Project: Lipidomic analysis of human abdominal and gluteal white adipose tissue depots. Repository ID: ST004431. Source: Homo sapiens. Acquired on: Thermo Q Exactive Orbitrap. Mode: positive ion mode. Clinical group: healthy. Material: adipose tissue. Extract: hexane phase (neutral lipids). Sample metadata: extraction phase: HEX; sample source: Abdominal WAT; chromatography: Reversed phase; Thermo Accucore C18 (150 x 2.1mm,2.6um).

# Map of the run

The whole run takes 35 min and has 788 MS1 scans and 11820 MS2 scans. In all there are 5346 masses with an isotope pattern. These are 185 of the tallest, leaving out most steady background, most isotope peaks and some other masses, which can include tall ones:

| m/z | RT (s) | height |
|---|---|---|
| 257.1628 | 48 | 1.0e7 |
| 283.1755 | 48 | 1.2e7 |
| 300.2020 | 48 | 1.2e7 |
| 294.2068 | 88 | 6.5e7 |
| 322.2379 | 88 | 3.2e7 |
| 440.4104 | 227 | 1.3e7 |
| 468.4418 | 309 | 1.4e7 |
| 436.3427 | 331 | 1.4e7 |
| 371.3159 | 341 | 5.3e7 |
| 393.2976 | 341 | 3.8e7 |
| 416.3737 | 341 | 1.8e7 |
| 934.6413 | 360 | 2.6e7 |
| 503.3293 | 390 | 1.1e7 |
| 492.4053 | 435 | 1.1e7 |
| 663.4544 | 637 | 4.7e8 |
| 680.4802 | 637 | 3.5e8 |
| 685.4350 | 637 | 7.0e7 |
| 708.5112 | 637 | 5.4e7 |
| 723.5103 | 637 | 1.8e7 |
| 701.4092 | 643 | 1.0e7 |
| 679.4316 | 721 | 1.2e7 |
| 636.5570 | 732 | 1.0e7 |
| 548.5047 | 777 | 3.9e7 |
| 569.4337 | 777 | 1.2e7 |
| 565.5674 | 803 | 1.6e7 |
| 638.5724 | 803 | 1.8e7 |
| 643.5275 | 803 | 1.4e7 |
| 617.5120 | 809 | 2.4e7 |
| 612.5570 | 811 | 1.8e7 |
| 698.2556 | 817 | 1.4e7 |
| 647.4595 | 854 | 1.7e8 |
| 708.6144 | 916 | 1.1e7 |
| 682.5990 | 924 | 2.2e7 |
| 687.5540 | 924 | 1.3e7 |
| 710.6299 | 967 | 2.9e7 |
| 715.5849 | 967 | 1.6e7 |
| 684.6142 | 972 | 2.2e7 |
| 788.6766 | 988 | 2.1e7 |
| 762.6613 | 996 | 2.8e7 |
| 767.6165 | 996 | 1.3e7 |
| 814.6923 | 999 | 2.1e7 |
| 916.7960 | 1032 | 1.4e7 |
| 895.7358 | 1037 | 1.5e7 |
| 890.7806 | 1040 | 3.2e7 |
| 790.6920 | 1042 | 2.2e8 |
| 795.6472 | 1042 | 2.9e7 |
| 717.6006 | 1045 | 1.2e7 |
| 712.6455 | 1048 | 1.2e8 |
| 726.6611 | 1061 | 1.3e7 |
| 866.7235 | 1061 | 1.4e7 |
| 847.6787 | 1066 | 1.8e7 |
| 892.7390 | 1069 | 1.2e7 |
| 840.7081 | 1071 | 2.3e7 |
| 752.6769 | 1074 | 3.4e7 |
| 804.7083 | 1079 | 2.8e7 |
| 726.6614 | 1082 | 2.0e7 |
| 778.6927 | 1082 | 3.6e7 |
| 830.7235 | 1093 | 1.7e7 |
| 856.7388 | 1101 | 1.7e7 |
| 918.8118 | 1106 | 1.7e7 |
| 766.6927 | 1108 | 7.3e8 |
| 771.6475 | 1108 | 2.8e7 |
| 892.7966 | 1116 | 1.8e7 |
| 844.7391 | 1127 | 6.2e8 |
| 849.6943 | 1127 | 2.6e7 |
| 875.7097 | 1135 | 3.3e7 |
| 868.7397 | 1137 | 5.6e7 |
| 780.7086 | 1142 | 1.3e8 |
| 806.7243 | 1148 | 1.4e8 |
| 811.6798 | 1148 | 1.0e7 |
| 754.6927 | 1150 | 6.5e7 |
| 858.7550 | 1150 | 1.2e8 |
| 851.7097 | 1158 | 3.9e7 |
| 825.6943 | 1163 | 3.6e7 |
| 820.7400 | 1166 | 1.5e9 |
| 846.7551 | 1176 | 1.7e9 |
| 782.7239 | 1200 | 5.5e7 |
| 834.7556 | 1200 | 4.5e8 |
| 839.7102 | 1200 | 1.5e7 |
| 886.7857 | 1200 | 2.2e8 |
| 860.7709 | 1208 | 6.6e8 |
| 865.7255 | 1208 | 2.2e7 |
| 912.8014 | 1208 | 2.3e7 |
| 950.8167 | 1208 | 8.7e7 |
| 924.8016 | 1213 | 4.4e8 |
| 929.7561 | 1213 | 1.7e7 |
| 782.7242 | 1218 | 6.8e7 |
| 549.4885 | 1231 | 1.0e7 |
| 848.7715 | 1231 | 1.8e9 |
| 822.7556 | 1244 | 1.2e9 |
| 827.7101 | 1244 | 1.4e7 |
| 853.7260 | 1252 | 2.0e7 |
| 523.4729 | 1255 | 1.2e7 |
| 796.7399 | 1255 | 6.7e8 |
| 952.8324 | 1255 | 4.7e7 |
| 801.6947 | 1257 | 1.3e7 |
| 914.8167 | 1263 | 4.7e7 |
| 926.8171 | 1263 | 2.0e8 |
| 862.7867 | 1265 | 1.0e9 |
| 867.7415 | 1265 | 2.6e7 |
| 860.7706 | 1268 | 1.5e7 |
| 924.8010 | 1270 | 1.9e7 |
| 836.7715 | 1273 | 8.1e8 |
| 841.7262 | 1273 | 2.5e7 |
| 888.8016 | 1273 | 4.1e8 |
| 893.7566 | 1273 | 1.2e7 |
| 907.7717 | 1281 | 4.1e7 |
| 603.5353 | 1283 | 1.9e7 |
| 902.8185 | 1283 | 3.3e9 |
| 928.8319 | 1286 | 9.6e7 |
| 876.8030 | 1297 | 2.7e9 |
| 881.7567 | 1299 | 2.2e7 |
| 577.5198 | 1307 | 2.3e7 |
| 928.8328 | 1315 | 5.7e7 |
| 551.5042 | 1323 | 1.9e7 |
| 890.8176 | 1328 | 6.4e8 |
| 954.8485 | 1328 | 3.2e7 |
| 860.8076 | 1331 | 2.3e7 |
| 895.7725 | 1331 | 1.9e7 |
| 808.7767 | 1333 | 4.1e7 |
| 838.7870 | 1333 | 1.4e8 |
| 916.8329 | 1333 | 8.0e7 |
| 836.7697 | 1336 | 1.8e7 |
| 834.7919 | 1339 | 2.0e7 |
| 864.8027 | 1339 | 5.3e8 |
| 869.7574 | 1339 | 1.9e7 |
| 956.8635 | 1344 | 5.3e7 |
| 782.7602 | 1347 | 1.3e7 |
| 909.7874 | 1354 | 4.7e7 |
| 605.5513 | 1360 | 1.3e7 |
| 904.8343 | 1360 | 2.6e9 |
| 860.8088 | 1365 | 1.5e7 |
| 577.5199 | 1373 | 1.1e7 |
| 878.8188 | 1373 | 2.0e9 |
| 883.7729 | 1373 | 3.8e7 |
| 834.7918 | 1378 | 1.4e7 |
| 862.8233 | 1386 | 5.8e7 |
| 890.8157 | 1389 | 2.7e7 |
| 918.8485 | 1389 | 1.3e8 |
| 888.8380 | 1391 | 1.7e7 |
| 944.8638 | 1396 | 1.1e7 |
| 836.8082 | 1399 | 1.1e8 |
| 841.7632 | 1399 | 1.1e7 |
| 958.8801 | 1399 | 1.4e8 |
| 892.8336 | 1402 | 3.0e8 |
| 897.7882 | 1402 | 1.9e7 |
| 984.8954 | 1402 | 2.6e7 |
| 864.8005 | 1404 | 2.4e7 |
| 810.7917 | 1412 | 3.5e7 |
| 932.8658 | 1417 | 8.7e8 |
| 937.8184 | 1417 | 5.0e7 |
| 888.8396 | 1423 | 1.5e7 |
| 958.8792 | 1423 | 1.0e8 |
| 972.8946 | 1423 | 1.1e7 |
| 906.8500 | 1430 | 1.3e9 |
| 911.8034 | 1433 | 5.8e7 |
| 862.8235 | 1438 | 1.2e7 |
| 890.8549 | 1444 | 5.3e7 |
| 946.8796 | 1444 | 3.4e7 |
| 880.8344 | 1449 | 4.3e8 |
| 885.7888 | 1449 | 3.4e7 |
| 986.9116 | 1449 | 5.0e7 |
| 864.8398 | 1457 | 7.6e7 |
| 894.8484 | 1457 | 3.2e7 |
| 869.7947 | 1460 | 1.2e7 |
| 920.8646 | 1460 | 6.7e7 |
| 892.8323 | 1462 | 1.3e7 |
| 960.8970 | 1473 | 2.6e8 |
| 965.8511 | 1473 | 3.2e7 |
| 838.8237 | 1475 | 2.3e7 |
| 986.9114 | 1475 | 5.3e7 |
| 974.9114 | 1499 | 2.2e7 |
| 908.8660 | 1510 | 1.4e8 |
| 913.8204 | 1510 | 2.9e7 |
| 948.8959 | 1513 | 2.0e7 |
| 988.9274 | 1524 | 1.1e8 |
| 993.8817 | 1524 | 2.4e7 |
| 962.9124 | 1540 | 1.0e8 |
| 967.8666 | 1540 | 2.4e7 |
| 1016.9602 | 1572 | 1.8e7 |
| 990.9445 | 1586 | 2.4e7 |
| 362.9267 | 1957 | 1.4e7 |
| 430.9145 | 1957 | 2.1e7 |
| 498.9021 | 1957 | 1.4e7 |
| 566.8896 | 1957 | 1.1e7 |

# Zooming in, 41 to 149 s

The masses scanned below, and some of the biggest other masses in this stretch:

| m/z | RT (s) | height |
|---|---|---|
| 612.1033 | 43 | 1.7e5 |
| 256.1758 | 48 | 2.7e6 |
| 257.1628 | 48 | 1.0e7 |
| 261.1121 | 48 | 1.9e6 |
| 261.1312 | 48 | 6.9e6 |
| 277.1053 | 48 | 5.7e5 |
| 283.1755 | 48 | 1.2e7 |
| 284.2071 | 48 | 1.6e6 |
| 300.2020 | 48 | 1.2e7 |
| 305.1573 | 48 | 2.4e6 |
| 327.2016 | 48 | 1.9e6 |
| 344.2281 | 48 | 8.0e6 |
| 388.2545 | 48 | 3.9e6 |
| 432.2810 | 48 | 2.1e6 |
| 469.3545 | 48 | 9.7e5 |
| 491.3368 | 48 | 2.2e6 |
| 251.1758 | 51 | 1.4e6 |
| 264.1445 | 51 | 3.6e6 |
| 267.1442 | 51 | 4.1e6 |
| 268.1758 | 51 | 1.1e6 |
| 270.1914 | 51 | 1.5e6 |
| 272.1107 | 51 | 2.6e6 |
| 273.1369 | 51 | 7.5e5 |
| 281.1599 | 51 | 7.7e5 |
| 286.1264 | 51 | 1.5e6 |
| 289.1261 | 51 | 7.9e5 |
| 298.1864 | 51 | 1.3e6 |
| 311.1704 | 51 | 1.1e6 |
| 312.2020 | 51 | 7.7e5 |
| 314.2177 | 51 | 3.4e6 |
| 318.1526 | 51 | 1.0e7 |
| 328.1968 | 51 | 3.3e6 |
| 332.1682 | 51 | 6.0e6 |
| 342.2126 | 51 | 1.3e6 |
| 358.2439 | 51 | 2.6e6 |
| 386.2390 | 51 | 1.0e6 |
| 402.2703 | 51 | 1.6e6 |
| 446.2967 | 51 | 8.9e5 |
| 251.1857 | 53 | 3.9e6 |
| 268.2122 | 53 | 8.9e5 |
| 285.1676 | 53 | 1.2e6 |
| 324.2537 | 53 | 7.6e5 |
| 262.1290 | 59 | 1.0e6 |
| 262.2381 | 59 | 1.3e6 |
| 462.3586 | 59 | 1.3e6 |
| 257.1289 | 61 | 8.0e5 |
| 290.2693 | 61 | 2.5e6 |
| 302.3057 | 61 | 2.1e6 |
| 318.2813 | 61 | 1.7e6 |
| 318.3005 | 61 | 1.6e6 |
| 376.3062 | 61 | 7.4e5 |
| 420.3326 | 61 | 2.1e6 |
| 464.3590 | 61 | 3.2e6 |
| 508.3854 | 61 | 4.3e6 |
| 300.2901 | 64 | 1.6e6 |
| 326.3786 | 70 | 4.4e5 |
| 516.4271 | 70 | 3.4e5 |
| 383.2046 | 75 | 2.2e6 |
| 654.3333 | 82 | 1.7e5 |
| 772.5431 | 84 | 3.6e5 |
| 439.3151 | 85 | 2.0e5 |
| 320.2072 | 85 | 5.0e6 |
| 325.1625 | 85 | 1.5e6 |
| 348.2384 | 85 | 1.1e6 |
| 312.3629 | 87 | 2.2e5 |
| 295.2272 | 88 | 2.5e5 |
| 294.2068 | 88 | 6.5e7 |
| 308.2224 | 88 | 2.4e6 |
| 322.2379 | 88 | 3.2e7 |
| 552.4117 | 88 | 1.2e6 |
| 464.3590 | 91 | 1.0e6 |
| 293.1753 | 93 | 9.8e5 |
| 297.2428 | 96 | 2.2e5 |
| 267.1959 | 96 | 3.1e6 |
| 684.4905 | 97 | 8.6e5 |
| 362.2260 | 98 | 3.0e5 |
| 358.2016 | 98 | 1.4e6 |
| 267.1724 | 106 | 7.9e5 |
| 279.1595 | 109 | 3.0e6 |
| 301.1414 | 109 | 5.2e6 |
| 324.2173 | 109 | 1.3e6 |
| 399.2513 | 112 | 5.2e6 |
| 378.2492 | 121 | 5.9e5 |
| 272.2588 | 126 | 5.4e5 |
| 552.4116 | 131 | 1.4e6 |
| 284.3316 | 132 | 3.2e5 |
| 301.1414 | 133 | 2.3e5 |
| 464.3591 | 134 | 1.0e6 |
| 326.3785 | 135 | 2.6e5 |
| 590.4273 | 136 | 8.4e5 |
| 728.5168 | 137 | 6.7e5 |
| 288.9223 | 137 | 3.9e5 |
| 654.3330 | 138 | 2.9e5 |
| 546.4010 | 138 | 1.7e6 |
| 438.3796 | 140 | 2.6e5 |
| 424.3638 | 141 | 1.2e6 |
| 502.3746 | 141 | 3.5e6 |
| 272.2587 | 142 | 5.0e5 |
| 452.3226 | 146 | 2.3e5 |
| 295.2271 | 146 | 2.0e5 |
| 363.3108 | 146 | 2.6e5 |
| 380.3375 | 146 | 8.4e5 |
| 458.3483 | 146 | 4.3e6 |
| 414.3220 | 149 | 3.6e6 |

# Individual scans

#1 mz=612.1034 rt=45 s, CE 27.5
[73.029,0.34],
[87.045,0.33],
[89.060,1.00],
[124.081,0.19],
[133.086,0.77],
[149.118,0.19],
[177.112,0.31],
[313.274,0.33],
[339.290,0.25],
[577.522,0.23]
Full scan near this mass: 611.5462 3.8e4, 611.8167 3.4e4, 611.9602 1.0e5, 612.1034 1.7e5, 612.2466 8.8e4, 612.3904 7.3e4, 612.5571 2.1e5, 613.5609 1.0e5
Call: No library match. No formula scored well. Small ions: 133.086 C6H13O3+, 89.060 C4H9O2+, 87.045 C4H7O2+, 73.029 C3H5O2+. The spectrum may be mixed.

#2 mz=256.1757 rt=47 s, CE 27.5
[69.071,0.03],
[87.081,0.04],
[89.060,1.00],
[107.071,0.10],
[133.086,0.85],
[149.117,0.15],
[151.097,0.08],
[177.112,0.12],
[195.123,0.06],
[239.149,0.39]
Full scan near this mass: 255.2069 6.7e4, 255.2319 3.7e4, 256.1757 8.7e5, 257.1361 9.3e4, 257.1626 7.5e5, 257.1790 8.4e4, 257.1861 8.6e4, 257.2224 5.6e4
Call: Best structure, with high confidence: pentaethylene glycol, OCCOCCOCCOCCOCCO (C10H22O6, [M+NH4]+).
Ranked candidates for C10H22O6 [M+NH4]+:
- pentaethylene glycol, OCCOCCOCCOCCOCCO (0.90)
- not listed (0.10)
Peaks:
- m/z 89.060 C4H9O2+
- m/z 107.071 C4H11O3+
- m/z 133.086 C6H13O3+
- m/z 151.097 C6H15O4+
- m/z 177.112 C8H17O4+
- m/z 195.123 C8H19O5+ (C2H7NO lost)
- m/z 239.149 C10H23O6+ (NH3 lost)

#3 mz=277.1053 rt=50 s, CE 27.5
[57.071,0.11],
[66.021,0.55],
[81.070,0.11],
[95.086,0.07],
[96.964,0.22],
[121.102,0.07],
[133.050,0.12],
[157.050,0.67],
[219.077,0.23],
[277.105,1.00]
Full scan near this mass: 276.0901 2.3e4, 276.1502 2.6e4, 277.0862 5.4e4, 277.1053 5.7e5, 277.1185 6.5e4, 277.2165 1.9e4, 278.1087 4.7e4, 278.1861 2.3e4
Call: Appears at about the same time as scan 2, and together they fit one molecule, C10H22O6, as [M+NH4]+ there and [M+K]+ here. The ion is then C10H22KO6+.

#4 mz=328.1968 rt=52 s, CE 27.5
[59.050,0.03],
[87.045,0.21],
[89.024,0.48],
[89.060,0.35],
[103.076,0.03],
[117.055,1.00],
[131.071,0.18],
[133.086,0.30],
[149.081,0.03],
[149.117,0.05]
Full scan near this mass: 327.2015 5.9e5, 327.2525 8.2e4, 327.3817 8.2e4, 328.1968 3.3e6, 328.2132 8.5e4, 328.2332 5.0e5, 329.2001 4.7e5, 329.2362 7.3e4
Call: Tentatively COC(=O)COCCOCCOCCOCCOCCO (C13H26O8, [M+NH4]+).
Ranked candidates for C13H26O8 [M+NH4]+:
- COC(=O)COCCOCCOCCOCCOCCO (0.70)
- not listed (0.30)
Peaks:
- m/z 87.045 C4H7O2+
- m/z 89.024 C3H5O3+
- m/z 89.060 C4H9O2+
- m/z 117.055 C5H9O3+
- m/z 131.071 C6H11O3+
- m/z 133.086 C6H13O3+

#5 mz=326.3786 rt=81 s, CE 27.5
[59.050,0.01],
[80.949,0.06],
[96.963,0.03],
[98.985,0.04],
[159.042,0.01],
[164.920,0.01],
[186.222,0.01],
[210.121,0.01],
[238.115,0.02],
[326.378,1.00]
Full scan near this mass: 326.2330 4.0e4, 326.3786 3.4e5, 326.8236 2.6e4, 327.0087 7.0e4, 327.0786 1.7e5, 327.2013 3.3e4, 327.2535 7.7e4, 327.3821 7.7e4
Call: Best ion formula, uncertain: C22H48N+.

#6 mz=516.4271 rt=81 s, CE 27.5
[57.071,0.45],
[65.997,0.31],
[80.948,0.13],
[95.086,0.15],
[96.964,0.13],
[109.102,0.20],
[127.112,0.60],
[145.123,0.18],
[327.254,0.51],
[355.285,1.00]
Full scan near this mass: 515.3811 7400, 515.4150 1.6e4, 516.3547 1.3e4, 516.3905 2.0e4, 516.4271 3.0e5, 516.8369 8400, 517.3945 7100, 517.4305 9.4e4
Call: The ion is C29H58NO6+.
Peaks:
- m/z 57.071 C4H9+
- m/z 95.086 C7H11+
- m/z 109.102 C8H13+
- m/z 127.112 C8H15O+
- m/z 145.123 C8H17O2+
- m/z 327.254 C19H35O4+

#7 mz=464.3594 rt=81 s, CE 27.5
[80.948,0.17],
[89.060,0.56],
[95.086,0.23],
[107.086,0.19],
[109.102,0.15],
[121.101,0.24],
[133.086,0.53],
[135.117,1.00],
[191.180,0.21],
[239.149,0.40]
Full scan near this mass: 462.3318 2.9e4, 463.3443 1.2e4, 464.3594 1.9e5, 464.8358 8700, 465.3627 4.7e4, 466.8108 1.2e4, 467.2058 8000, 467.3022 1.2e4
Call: Best ion formula, uncertain: C24H50NO7+. The call may need more than this one scan.
Ranked candidates for C24H46O7 [M+NH4]+:
- Tetraethylene glycol di(2-ethylhexanoate), CCCCC(CC)C(=O)OCCOCCOCCOCCOC(=O)C(CC)CCCC (0.48)
- 2-[2-[2-(2-octanoyloxyethoxy)ethoxy]ethoxy]ethyl octanoate, CCCCCCCC(=O)OCCOCCOCCOCCOC(=O)CCCCCCC (0.03)
- not listed (0.49)
Peaks:
- m/z 95.086 C7H11+
- m/z 107.086 C8H11+
- m/z 109.102 C8H13+
- m/z 191.180 C14H23+
- m/z 239.149 C10H23O6+

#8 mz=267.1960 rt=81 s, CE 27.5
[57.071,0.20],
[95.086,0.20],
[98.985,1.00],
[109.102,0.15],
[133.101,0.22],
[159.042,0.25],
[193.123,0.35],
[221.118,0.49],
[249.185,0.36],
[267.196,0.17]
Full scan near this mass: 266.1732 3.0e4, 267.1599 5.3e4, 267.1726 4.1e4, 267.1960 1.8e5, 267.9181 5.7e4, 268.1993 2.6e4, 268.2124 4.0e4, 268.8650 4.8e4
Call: Best ion formula, uncertain: C16H27O3+.
Peaks:
- m/z 57.071 C4H9+
- m/z 95.086 C7H11+
- m/z 109.102 C8H13+
- m/z 133.101 C10H13+
- m/z 193.123 C12H17O2+ (C4H10O lost)
- m/z 249.185 C16H25O2+ (H2O lost)
- m/z 267.196 precursor

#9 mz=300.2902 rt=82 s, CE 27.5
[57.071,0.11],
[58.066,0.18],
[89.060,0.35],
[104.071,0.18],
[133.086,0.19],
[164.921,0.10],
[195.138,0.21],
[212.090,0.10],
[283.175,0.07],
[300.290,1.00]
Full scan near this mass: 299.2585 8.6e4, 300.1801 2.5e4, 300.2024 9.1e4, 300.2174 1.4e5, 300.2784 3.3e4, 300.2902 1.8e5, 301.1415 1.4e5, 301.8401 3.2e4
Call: The ion is C18H38NO2+. The spectrum may be mixed.

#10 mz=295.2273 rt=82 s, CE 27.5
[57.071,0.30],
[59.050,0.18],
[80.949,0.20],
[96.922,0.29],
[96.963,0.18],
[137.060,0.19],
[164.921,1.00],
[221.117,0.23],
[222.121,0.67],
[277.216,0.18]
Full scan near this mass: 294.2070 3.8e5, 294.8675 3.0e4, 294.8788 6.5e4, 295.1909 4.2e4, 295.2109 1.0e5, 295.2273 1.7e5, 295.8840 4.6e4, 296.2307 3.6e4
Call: C18H31O3+; most likely C18H30O3 as [M+H]+. No structure assigned. Much of the strong signal is not assigned to this ion. The spectrum may be mixed.

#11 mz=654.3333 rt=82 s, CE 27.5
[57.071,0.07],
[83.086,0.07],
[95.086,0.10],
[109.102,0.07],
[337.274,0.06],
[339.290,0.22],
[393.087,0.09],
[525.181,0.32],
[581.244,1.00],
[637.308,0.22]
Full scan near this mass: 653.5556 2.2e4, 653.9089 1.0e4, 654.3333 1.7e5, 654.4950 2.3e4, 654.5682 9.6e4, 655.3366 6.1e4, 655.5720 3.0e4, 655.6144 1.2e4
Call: Best ion formula, uncertain: C33H54NO8P2+. The call may need more than this one scan.
Ranked candidates for C33H50O8P2 [M+NH4]+:
- CC(C)(C)c1ccc(OP2(=O)OCC3(CO2)COP(=O)(Oc2ccc(C(C)(C)C)cc2C(C)(C)C)OC3)c(C(C)(C)C)c1 (0.30)
- not listed (0.70)
Peaks:
- m/z 57.071 C4H9+
- m/z 83.086 C6H11+
- m/z 95.086 C7H11+
- m/z 109.102 C8H13+
- m/z 339.290 C21H39O3+
- m/z 393.087 C15H23O8P2+
- m/z 525.181 C25H35O8P2+
- m/z 581.244 C29H43O8P2+ (C4H11N lost)
- m/z 637.308 C33H51O8P2+ (NH3 lost)

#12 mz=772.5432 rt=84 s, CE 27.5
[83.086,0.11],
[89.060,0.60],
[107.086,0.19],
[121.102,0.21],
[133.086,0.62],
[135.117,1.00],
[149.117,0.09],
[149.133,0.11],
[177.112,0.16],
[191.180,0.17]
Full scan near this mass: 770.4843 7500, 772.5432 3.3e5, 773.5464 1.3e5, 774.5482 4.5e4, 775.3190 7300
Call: Best ion formula, uncertain: C38H78NO14+. The call may need more than this one scan.
Peaks:
- m/z 83.086 C6H11+
- m/z 89.060 C4H9O2+
- m/z 107.086 C8H11+
- m/z 133.086 C6H13O3+
- m/z 177.112 C8H17O4+
- m/z 191.180 C14H23+

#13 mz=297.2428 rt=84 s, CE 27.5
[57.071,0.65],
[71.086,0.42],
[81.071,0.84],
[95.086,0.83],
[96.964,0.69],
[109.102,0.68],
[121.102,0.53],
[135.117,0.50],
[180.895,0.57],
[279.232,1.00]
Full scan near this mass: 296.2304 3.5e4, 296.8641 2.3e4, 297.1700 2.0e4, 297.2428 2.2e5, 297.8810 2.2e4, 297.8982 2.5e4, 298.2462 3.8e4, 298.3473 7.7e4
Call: The ion is C18H33O3+.
Peaks:
- m/z 57.071 C4H9+
- m/z 71.086 C5H11+
- m/z 81.071 C6H9+
- m/z 95.086 C7H11+
- m/z 109.102 C8H13+

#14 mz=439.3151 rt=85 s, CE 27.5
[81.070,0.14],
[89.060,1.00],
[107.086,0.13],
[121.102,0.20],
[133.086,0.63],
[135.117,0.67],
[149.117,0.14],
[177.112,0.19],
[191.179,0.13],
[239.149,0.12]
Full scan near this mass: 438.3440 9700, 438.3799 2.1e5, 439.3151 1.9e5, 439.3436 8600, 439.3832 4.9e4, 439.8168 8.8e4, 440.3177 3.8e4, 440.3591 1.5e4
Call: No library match. No formula scored well. Small ions: 133.086 C6H13O3+, 107.086 C8H11+, 89.060 C4H9O2+, 81.070 C6H9+.

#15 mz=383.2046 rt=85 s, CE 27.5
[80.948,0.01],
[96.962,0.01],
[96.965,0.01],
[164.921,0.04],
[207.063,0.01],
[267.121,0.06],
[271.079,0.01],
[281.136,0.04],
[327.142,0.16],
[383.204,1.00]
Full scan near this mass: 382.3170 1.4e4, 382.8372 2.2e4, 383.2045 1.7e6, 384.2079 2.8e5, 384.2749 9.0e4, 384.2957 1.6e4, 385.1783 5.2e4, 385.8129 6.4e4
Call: Likely Tributyl citrate, CCCCOC(=O)CC(O)(CC(=O)OCCCC)C(=O)OCCCC (C18H32O7, [M+Na]+). Class: Carboxylic acids and derivatives.
Ranked candidates for C18H32O7 [M+Na]+:
- Tributyl citrate, CCCCOC(=O)CC(O)(CC(=O)OCCCC)C(=O)OCCCC (0.87)
- tris(2-methylpropyl) 2-hydroxypropane-1,2,3-tricarboxylate, CC(C)COC(=O)CC(O)(CC(=O)OCC(C)C)C(=O)OCC(C)C (0.06)
- not listed (0.07)
Peaks:
- m/z 207.063 C9H12NaO4+
- m/z 267.121 C12H20NaO5+
- m/z 271.079 C10H16NaO7+
- m/z 281.136 C13H22NaO5+
- m/z 327.142 C14H24NaO7+ (C4H8 lost)
- m/z 383.204 precursor

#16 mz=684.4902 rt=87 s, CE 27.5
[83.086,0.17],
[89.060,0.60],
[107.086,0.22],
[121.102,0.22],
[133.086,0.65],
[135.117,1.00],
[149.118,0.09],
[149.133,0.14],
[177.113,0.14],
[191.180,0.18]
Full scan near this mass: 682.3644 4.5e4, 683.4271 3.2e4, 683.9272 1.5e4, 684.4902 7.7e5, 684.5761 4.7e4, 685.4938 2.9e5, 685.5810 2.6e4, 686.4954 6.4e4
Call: C34H70NO12+; most likely C34H66O12 as [M+NH4]+. No structure assigned.
Ranked candidates for C34H66O12 [M+NH4]+:
- CC(C)CC(C)(C#CC(C)(CC(C)C)OCCOCCOCCOCCOCCO)OCCOCCOCCOCCOCCO (0.35)
- not listed (0.65)
Peaks:
- m/z 83.086 C6H11+
- m/z 89.060 C4H9O2+
- m/z 107.086 C8H11+
- m/z 133.086 C6H13O3+
- m/z 177.113 C8H17O4+
- m/z 191.180 C14H23+

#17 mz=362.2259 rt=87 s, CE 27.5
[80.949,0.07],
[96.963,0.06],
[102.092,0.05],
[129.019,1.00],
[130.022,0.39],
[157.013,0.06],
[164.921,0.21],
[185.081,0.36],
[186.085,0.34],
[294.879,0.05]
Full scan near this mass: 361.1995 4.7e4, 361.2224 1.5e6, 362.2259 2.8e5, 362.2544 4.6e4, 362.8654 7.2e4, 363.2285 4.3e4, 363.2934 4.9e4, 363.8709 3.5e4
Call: Likely Tributyl citrate, CCCCOC(=O)CC(O)(CC(=O)OCCCC)C(=O)OCCCC (C18H32O7, [M+H]+). The selected precursor is its M+1 isotope peak.

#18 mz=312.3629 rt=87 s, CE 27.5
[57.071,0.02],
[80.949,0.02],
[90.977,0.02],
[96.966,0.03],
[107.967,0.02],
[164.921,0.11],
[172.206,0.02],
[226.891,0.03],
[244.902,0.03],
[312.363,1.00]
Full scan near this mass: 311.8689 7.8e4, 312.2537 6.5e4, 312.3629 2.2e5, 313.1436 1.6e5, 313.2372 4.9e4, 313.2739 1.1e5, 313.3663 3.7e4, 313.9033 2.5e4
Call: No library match. No formula scored well. Small ions: 172.206 C11H26N+, 57.071 C4H9+.

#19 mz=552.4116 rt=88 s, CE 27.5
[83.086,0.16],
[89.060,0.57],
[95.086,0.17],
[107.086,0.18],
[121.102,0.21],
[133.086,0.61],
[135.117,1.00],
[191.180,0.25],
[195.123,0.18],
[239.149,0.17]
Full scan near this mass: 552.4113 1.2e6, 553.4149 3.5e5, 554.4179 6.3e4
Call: Best ion formula, uncertain: C28H58NO9+.
Peaks:
- m/z 83.086 C6H11+
- m/z 89.060 C4H9O2+
- m/z 95.086 C7H11+
- m/z 107.086 C8H11+
- m/z 133.086 C6H13O3+
- m/z 191.180 C14H23+
- m/z 195.123 C8H19O5+
- m/z 239.149 C10H23O6+

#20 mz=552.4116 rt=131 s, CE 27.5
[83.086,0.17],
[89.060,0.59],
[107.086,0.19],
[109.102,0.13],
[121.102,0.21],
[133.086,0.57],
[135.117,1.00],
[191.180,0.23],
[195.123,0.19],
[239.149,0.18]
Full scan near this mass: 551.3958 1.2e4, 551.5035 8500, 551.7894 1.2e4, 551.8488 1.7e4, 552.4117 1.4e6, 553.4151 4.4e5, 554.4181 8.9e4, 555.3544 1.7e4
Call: Best ion formula, uncertain: C28H58NO9+.
Peaks:
- m/z 83.086 C6H11+
- m/z 89.060 C4H9O2+
- m/z 107.086 C8H11+
- m/z 109.102 C8H13+
- m/z 133.086 C6H13O3+
- m/z 191.180 C14H23+
- m/z 195.123 C8H19O5+
- m/z 239.149 C10H23O6+

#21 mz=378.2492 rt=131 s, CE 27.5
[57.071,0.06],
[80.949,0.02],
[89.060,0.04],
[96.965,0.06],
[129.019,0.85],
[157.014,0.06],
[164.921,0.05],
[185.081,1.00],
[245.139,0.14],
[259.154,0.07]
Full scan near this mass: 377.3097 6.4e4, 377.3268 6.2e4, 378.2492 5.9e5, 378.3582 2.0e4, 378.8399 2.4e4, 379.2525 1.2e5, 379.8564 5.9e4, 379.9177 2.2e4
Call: Likely Tributyl citrate, CCCCOC(=O)CC(O)(CC(=O)OCCCC)C(=O)OCCCC (C18H32O7, [M+NH4]+).
Ranked candidates for C18H32O7 [M+NH4]+:
- Tributyl citrate, CCCCOC(=O)CC(O)(CC(=O)OCCCC)C(=O)OCCCC (0.73)
- tris(2-methylpropyl) 2-hydroxypropane-1,2,3-tricarboxylate, CC(C)COC(=O)CC(O)(CC(=O)OCC(C)C)C(=O)OCC(C)C (0.05)
- dibutyl 2-(1-butylperoxyethenyl)-2-hydroxybutanedioate, C=C(OOCCCC)C(O)(CC(=O)OCCCC)C(=O)OCCCC (0.03)
- not listed (0.19)
Peaks:
- m/z 57.071 C4H9+
- m/z 89.060 C4H9O2+
- m/z 129.019 C5H5O4+
- m/z 157.014 C6H5O5+
- m/z 185.081 C9H13O4+
- m/z 245.139 C12H21O5+
- m/z 259.154 C13H23O5+

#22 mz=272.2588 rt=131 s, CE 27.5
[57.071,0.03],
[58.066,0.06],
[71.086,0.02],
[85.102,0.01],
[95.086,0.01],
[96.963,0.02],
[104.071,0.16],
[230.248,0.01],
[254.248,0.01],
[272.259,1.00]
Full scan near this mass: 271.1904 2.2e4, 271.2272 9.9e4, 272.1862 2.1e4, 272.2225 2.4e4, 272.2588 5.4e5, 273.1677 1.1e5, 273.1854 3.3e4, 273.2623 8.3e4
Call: Tentatively 2-(Dodecyldimethylammonio)acetate, CCCCCCCCCCCC[N+](C)(C)CC(=O)[O-] or a related isomer (C16H33NO2, [M+H]+). Class: Carboxylic acids and derivatives.
Peaks:
- m/z 57.071 C4H9+
- m/z 58.066 C3H8N+
- m/z 71.086 C5H11+
- m/z 85.102 C6H13+
- m/z 95.086 C7H11+
- m/z 104.071 C4H10NO2+
- m/z 272.259 precursor

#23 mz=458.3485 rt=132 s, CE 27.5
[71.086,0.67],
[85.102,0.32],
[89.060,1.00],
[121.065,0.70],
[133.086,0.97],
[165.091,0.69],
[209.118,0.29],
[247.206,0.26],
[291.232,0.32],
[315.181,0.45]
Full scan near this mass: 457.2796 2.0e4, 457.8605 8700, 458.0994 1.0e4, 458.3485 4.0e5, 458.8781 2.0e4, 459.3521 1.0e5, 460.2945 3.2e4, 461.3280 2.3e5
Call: Tentatively CCCCCCCCCc1ccc(OCCOCCOCCOCCOCCO)cc1 or a related isomer (C25H44O6, [M+NH4]+).
Ranked candidates for C25H44O6 [M+NH4]+:
- CCCCCCCCCc1ccc(OCCOCCOCCOCCOCCO)cc1 (0.17)
- CCCCCCC(C)(C)c1ccc(OCCOCCOCCOCCOCCO)cc1 (0.13)
- not listed (0.70)
Peaks:
- m/z 71.086 C5H11+
- m/z 85.102 C6H13+
- m/z 121.065 C8H9O+
- m/z 165.091 C10H13O2+
- m/z 209.118 C12H17O3+
- m/z 247.206 C17H27O+
- m/z 315.181 C16H27O6+

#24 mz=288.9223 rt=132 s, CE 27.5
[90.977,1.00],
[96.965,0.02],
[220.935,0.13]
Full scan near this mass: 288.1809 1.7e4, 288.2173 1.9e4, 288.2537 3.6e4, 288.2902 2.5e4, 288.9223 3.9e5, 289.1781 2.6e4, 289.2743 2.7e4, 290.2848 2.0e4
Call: Likely inorganic or metal-containing ion. A better scan would help confirm this.

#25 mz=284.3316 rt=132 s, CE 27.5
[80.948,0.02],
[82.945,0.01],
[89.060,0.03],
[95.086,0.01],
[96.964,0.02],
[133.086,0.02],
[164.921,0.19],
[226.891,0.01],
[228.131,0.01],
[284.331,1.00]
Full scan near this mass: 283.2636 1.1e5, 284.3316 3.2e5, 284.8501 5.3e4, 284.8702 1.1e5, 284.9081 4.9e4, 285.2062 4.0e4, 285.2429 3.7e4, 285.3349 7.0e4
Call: Best ion formula, uncertain: C19H42N+. The call may need more than this one scan.

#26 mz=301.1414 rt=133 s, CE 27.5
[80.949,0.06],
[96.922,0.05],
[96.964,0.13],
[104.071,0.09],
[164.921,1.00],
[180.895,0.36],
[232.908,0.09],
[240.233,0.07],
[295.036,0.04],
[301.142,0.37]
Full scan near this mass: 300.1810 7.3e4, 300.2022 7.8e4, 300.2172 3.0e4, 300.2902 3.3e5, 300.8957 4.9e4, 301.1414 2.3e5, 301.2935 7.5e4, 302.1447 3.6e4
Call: The ion is C16H22NaO4+. Another ion of the same compound would help confirm this. Much of the strong signal is not assigned to this ion. The spectrum may be mixed.

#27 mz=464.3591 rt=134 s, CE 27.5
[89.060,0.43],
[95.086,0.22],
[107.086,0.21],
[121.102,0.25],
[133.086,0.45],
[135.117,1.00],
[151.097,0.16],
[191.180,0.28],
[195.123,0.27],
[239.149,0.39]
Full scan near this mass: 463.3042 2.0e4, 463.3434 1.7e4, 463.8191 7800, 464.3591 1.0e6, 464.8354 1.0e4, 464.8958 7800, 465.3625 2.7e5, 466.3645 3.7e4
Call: Best ion formula, uncertain: C24H50NO7+. The call may need more than this one scan.
Ranked candidates for C24H46O7 [M+NH4]+:
- Tetraethylene glycol di(2-ethylhexanoate), CCCCC(CC)C(=O)OCCOCCOCCOCCOC(=O)C(CC)CCCC (0.48)
- 2-[2-[2-(2-octanoyloxyethoxy)ethoxy]ethoxy]ethyl octanoate, CCCCCCCC(=O)OCCOCCOCCOCCOC(=O)CCCCCCC (0.03)
- not listed (0.49)
Peaks:
- m/z 95.086 C7H11+
- m/z 107.086 C8H11+
- m/z 151.097 C6H15O4+
- m/z 191.180 C14H23+
- m/z 195.123 C8H19O5+
- m/z 239.149 C10H23O6+

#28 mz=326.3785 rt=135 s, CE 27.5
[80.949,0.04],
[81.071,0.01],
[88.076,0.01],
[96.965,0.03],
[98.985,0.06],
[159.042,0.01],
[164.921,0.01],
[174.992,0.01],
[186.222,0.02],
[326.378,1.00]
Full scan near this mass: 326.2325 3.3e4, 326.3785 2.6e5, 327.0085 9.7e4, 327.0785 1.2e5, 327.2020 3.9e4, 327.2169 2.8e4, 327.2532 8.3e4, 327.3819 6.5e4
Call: Best ion formula, uncertain: C22H48N+.

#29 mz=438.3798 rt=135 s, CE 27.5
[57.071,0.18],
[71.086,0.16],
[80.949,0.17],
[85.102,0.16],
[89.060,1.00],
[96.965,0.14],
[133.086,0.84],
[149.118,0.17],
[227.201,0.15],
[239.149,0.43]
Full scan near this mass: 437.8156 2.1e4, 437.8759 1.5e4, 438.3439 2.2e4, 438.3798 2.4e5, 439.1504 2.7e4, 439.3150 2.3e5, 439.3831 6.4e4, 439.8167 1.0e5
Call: Tentatively 2-[2-[2-[2-(2-tridecoxyethoxy)ethoxy]ethoxy]ethoxy]ethanol, CCCCCCCCCCCCCOCCOCCOCCOCCOCCO or a related isomer (C23H48O6, [M+NH4]+). Class: Organooxygen compounds.
Ranked candidates for C23H48O6 [M+NH4]+:
- 2-[2-[2-[2-(2-tridecoxyethoxy)ethoxy]ethoxy]ethoxy]ethanol, CCCCCCCCCCCCCOCCOCCOCCOCCOCCO (0.34)
- not listed (0.66)
Peaks:
- m/z 57.071 C4H9+
- m/z 71.086 C5H11+
- m/z 85.102 C6H13+
- m/z 227.201 C14H27O2+
- m/z 239.149 C10H23O6+

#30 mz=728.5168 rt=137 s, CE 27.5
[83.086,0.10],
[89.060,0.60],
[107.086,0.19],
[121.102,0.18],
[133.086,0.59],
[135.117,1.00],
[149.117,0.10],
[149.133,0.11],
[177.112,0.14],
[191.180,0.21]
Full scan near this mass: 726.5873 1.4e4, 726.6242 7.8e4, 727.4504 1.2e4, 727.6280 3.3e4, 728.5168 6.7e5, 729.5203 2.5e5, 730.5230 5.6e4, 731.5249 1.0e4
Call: Best ion formula, uncertain: C36H74NO13+. The call may need more than this one scan.
Ranked candidates for C36H70O13 [M+NH4]+:
- CCCCCCCCCC(=O)OCCOCCOCCOCCOCCOCCOCCOCCOCCOCCOC(=O)CCCCC (0.12)
- CCCCC(CC)C(=O)OCCOCCOCCOCCOCCOCCOCCOCCOCCOCCOC(=O)C(CC)CCCC (0.08)
- CCCCCCCC(=O)OCCOCCOCCOCCOCCOCCOCCOCCOCCOCCOC(=O)C(CC)CCCC (0.04)
- not listed (0.76)
Peaks:
- m/z 83.086 C6H11+
- m/z 89.060 C4H9O2+
- m/z 107.086 C8H11+
- m/z 133.086 C6H13O3+
- m/z 177.112 C8H17O4+
- m/z 191.180 C14H23+

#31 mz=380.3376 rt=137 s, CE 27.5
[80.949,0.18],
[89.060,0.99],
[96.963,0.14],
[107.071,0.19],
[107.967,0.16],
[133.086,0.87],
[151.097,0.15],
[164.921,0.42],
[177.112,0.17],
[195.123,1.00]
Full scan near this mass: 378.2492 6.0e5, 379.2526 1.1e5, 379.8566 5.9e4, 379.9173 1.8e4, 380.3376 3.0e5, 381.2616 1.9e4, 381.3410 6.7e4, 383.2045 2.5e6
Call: Tentatively 3,6,9,12-Tetraoxatetracosan-1-ol, CCCCCCCCCCCCOCCOCCOCCOCCO or a related isomer (C20H42O5, [M+NH4]+).
Peaks:
- m/z 107.071 C4H11O3+
- m/z 151.097 C6H15O4+
- m/z 195.123 C8H19O5+

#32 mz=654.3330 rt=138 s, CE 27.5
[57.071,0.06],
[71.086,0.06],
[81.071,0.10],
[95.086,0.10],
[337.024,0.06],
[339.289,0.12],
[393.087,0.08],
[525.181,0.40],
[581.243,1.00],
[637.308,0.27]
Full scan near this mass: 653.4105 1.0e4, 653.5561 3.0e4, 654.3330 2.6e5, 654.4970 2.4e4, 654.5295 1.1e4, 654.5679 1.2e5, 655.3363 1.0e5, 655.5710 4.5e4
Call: Best ion formula, uncertain: C33H54NO8P2+. The call may need more than this one scan.
Ranked candidates for C33H50O8P2 [M+NH4]+:
- CC(C)(C)c1ccc(OP2(=O)OCC3(CO2)COP(=O)(Oc2ccc(C(C)(C)C)cc2C(C)(C)C)OC3)c(C(C)(C)C)c1 (0.34)
- not listed (0.66)
Peaks:
- m/z 57.071 C4H9+
- m/z 71.086 C5H11+
- m/z 81.071 C6H9+
- m/z 95.086 C7H11+
- m/z 337.024 C11H15O8P2+
- m/z 393.087 C15H23O8P2+
- m/z 525.181 C25H35O8P2+
- m/z 581.243 C29H43O8P2+ (C4H11N lost)
- m/z 637.308 C33H51O8P2+ (NH3 lost)

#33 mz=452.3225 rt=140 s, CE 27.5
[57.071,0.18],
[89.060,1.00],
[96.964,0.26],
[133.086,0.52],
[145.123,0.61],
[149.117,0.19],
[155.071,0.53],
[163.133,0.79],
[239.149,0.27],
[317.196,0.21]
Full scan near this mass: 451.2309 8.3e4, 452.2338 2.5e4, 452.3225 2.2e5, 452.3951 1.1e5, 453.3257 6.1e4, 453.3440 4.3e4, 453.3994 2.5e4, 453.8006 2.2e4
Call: Likely Bis[2-(2-butoxyethoxy)ethyl] hexandioate, CCCCOCCOCCOC(=O)CCCCC(=O)OCCOCCOCCCC (C22H42O8, [M+NH4]+).
Ranked candidates for C22H42O8 [M+NH4]+:
- Bis[2-(2-butoxyethoxy)ethyl] hexandioate, CCCCOCCOCCOC(=O)CCCCC(=O)OCCOCCOCCCC (0.72)
- not listed (0.28)
Peaks:
- m/z 57.071 C4H9+
- m/z 89.060 C4H9O2+
- m/z 133.086 C6H13O3+
- m/z 145.123 C8H17O2+
- m/z 155.071 C8H11O3+
- m/z 163.133 C8H19O3+
- m/z 239.149 C10H23O6+

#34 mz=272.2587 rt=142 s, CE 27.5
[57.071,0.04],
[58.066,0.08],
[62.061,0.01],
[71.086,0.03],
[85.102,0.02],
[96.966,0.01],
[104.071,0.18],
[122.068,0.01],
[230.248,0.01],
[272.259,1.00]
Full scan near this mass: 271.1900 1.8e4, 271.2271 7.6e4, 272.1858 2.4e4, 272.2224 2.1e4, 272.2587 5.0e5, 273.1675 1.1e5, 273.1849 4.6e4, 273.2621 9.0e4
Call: Tentatively 2-(Dodecyldimethylammonio)acetate, CCCCCCCCCCCC[N+](C)(C)CC(=O)[O-] or a related isomer (C16H33NO2, [M+H]+).
Peaks:
- m/z 57.071 C4H9+
- m/z 58.066 C3H8N+
- m/z 62.061 C2H8NO+
- m/z 71.086 C5H11+
- m/z 85.102 C6H13+
- m/z 104.071 C4H10NO2+
- m/z 230.248 C14H32NO+ (C2H2O lost)
- m/z 272.259 precursor

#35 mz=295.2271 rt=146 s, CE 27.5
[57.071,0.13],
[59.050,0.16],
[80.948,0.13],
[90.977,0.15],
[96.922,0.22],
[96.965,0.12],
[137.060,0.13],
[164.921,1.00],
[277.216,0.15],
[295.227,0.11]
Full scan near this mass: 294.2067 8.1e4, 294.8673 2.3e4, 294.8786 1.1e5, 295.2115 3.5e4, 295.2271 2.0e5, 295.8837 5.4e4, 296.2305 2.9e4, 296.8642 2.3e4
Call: C18H31O3+; most likely C18H30O3 as [M+H]+. No structure assigned. Much of the strong signal is not assigned to this ion. The spectrum may be mixed.

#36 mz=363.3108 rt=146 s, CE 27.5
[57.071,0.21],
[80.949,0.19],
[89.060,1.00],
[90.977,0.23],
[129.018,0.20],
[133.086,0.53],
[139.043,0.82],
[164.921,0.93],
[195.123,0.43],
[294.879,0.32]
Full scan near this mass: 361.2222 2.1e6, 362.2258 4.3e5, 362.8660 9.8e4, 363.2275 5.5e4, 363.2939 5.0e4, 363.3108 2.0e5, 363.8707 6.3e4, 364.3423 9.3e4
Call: Likely 3,6,9,12-Tetraoxatetracosan-1-ol, CCCCCCCCCCCCOCCOCCOCCOCCO or a close isomer (C20H42O5, [M+H]+). Much of the strong signal is not assigned to this ion. The spectrum may be mixed.

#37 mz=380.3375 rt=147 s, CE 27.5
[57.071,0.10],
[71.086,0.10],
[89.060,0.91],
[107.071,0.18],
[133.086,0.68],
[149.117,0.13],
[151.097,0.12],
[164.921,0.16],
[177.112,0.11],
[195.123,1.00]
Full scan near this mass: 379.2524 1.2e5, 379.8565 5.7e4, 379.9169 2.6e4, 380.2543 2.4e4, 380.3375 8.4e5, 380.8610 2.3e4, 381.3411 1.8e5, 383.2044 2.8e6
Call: Likely 3,6,9,12-Tetraoxatetracosan-1-ol, CCCCCCCCCCCCOCCOCCOCCOCCO or a close isomer (C20H42O5, [M+NH4]+). Class: Organooxygen compounds.
Ranked candidates for C20H42O5 [M+NH4]+:
- 3,6,9,12-Tetraoxatetracosan-1-ol, CCCCCCCCCCCCOCCOCCOCCOCCO (0.35)
- 2-[2-[2-(2-dodecan-2-yloxyethoxy)ethoxy]ethoxy]ethanol, CCCCCCCCCCC(C)OCCOCCOCCOCCO (0.09)
- 2-[2-[2-(2-dodecan-3-yloxyethoxy)ethoxy]ethoxy]ethanol, CCCCCCCCCC(CC)OCCOCCOCCOCCO (0.06)
- not listed (0.50)
Peaks:
- m/z 57.071 C4H9+
- m/z 71.086 C5H11+
- m/z 107.071 C4H11O3+
- m/z 151.097 C6H15O4+
- m/z 195.123 C8H19O5+

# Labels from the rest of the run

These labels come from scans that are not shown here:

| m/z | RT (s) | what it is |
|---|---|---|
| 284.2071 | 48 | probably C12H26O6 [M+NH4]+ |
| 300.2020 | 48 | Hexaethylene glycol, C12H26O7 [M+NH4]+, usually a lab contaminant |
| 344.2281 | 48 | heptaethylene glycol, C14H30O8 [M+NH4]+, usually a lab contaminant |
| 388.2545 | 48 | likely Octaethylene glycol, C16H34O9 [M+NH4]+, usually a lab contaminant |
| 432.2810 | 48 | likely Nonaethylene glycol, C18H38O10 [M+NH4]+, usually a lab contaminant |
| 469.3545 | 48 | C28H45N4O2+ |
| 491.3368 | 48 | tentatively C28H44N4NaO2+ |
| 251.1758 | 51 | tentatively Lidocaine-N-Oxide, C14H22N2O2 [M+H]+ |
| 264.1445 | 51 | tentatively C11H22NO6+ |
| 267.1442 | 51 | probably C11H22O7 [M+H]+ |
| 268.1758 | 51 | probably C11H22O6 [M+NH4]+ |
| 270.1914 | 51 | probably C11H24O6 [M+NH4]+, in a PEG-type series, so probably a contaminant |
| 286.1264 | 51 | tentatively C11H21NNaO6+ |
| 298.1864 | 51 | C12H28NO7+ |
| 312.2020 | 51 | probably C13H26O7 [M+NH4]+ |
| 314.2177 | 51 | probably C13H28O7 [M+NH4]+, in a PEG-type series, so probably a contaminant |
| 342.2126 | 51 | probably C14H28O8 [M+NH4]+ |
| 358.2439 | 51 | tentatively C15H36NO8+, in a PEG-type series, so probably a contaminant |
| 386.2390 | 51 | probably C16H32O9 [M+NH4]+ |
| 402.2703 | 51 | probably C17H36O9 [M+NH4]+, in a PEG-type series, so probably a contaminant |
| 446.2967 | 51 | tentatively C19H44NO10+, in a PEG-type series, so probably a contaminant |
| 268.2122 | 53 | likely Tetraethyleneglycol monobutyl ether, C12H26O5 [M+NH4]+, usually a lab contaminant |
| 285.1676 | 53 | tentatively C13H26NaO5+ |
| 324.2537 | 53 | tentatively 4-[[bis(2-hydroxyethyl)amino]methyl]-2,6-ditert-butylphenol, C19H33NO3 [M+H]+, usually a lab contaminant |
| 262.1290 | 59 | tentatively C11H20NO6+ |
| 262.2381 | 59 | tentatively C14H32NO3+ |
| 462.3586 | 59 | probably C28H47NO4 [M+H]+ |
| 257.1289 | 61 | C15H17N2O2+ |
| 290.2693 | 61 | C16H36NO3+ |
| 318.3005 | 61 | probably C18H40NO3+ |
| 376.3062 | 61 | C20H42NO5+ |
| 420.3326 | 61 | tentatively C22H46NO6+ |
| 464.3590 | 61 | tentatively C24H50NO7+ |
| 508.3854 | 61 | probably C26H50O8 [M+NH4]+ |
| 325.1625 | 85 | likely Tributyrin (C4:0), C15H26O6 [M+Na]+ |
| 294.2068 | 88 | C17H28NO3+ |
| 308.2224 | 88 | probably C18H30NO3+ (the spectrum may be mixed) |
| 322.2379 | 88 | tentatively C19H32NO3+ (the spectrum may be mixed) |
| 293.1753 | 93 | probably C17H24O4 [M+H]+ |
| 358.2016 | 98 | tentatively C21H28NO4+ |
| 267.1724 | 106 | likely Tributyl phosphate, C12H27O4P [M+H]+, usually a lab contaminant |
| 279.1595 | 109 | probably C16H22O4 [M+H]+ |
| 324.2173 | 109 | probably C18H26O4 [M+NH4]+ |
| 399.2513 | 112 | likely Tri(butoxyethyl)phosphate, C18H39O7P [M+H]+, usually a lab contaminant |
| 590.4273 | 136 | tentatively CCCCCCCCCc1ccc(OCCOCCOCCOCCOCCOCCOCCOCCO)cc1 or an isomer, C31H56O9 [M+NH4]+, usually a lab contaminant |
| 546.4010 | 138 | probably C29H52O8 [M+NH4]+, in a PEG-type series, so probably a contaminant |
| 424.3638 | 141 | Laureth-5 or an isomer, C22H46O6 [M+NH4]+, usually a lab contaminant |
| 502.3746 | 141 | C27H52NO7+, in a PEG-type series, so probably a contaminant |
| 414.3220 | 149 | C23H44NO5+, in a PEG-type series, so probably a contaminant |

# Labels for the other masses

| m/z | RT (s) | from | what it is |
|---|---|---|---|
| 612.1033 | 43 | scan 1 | unknown |
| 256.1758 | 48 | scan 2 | pentaethylene glycol, C10H22O6 [M+NH4]+, usually a lab contaminant |
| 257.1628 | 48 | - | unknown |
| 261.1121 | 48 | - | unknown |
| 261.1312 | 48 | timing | probably [M+Na]+ of the molecule that gives 256.1758 (pentaethylene glycol), usually a lab contaminant |
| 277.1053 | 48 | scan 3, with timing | probably [M+K]+ of the molecule that gives 256.1758 (pentaethylene glycol), usually a lab contaminant |
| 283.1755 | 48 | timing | probably [M+H]+ of the molecule that gives 300.2020 (Hexaethylene glycol), usually a lab contaminant |
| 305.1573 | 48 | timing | probably [M+Na]+ of the molecule that gives 300.2020 (Hexaethylene glycol), usually a lab contaminant |
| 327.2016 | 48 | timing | probably [M+H]+ of the molecule that gives 344.2281 (heptaethylene glycol), usually a lab contaminant |
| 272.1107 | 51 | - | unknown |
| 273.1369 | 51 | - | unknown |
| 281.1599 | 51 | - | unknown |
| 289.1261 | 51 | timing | probably [M+Na]+ of the molecule that gives 267.1442 (C11H22O7) |
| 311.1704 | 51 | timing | probably [M+H]+ of the molecule that gives 328.1968 (tentatively COC(=O)COCCOCCOCCOCCOCCO), usually a lab contaminant |
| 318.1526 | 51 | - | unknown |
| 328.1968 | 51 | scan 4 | tentatively COC(=O)COCCOCCOCCOCCOCCO, C13H26O8 [M+NH4]+, usually a lab contaminant |
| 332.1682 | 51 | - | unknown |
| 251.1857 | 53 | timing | probably [M+H]+ of the molecule that gives 268.2122 (likely Tetraethyleneglycol monobutyl ether), usually a lab contaminant |
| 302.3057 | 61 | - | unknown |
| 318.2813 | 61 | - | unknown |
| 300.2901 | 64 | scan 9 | probably C18H38NO2+ (the spectrum may be mixed) |
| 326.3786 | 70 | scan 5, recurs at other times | tentatively C22H48N+ (perhaps background, or a peak's tail) |
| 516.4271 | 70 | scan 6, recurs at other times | C29H58NO6+ (perhaps background, or a peak's tail) |
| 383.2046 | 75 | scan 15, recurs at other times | likely Tributyl citrate, C18H32O7 [M+Na]+, usually a lab contaminant (perhaps background, or a peak's tail) |
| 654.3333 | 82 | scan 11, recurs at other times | tentatively C33H54NO8P2+ (perhaps background, or a peak's tail) |
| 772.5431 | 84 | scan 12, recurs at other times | tentatively C38H78NO14+ (perhaps background, or a peak's tail) |
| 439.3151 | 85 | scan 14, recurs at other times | unknown (perhaps background, or a peak's tail) |
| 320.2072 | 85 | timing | probably [M+NH4]+ of the molecule that gives 325.1625 (likely Tributyrin (C4:0)) |
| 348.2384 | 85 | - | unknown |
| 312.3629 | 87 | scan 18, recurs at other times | unknown (perhaps background, or a peak's tail) |
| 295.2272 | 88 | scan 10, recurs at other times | probably C18H30O3 [M+H]+ (the spectrum may be mixed) (perhaps background, or a peak's tail) |
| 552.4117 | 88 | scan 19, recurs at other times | tentatively C28H58NO9+ (perhaps background, or a peak's tail) |
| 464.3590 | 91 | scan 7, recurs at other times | tentatively C24H50NO7+ (perhaps background, or a peak's tail) |
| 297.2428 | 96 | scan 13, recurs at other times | C18H33O3+ (perhaps background, or a peak's tail) |
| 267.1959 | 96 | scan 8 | tentatively C16H27O3+ |
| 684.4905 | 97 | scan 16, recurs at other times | probably C34H66O12 [M+NH4]+ (perhaps background, or a peak's tail) |
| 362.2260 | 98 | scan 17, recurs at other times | perhaps an isotope peak of C18H33O7+ (perhaps background, or a peak's tail) |
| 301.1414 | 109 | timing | probably [M+Na]+ of the molecule that gives 279.1595 (C16H22O4) |
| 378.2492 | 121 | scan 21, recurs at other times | likely Tributyl citrate, C18H32O7 [M+NH4]+, usually a lab contaminant (perhaps background, or a peak's tail) |
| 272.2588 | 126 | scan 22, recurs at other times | tentatively 2-(Dodecyldimethylammonio)acetate or an isomer, C16H33NO2 [M+H]+, usually a lab contaminant (perhaps background, or a peak's tail) |
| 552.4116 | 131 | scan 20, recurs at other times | tentatively C28H58NO9+ (perhaps background, or a peak's tail) |
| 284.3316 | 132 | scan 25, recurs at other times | tentatively C19H42N+ (perhaps background, or a peak's tail) |
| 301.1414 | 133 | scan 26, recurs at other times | probably C16H22NaO4+ (the spectrum may be mixed) (perhaps background, or a peak's tail) |
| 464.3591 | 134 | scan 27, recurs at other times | tentatively C24H50NO7+ (perhaps background, or a peak's tail) |
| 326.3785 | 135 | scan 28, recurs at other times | tentatively C22H48N+ (perhaps background, or a peak's tail) |
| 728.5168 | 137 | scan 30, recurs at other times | tentatively C36H74NO13+ (perhaps background, or a peak's tail) |
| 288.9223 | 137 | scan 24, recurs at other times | probably an inorganic or metal-containing ion (perhaps background, or a peak's tail) |
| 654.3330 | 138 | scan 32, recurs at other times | tentatively C33H54NO8P2+ (perhaps background, or a peak's tail) |
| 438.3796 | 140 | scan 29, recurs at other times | tentatively 2-[2-[2-[2-(2-tridecoxyethoxy)ethoxy]ethoxy]ethoxy]ethanol or an isomer, C23H48O6 [M+NH4]+, usually a lab contaminant (perhaps background, or a peak's tail) |
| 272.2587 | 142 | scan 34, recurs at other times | tentatively 2-(Dodecyldimethylammonio)acetate or an isomer, C16H33NO2 [M+H]+, usually a lab contaminant (perhaps background, or a peak's tail) |
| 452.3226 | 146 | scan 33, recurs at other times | likely Bis[2-(2-butoxyethoxy)ethyl] hexandioate, C22H42O8 [M+NH4]+, usually a lab contaminant (perhaps background, or a peak's tail) |
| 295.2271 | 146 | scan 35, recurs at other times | probably C18H30O3 [M+H]+ (the spectrum may be mixed) (perhaps background, or a peak's tail) |
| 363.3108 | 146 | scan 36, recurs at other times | likely 3,6,9,12-Tetraoxatetracosan-1-ol or an isomer, C20H42O5 [M+H]+ (the spectrum may be mixed), usually a lab contaminant (perhaps background, or a peak's tail) |
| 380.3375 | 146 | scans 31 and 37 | likely 3,6,9,12-Tetraoxatetracosan-1-ol or an isomer, C20H42O5 [M+NH4]+, usually a lab contaminant |
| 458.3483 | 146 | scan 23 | tentatively CCCCCCCCCc1ccc(OCCOCCOCCOCCOCCO)cc1 or an isomer, C25H44O6 [M+NH4]+, usually a lab contaminant |

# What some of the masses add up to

- At 48 s, 3 masses probably come from one molecule, pentaethylene glycol (C10H22O6), usually a lab contaminant: 256.1758 [M+NH4]+, 261.1312 [M+Na]+ and 277.1053 [M+K]+.
- At 48 s, 3 masses probably come from one molecule, Hexaethylene glycol (C12H26O7), usually a lab contaminant: 300.2020 [M+NH4]+, 283.1755 [M+H]+ and 305.1573 [M+Na]+.
- At 48 s, 2 masses probably come from one molecule, heptaethylene glycol (C14H30O8), usually a lab contaminant: 344.2281 [M+NH4]+ and 327.2016 [M+H]+.
- At 51 s, 2 masses probably come from one molecule, tentatively COC(=O)COCCOCCOCCOCCOCCO (C13H26O8), usually a lab contaminant: 328.1968 [M+NH4]+ and 311.1704 [M+H]+.
- At 51 s, 2 masses probably come from one molecule, C11H22O7: 267.1442 [M+H]+ and 289.1261 [M+Na]+.
- At 53 s, 2 masses probably come from one molecule, likely Tetraethyleneglycol monobutyl ether (C12H26O5), usually a lab contaminant: 268.2122 [M+NH4]+ and 251.1857 [M+H]+.
- At 85 s, 2 masses probably come from one molecule, likely Tributyrin (C4:0) (C15H26O6): 325.1625 [M+Na]+ and 320.2072 [M+NH4]+.
- At 109 s, 2 masses probably come from one molecule, C16H22O4: 279.1595 [M+H]+ and 301.1414 [M+Na]+.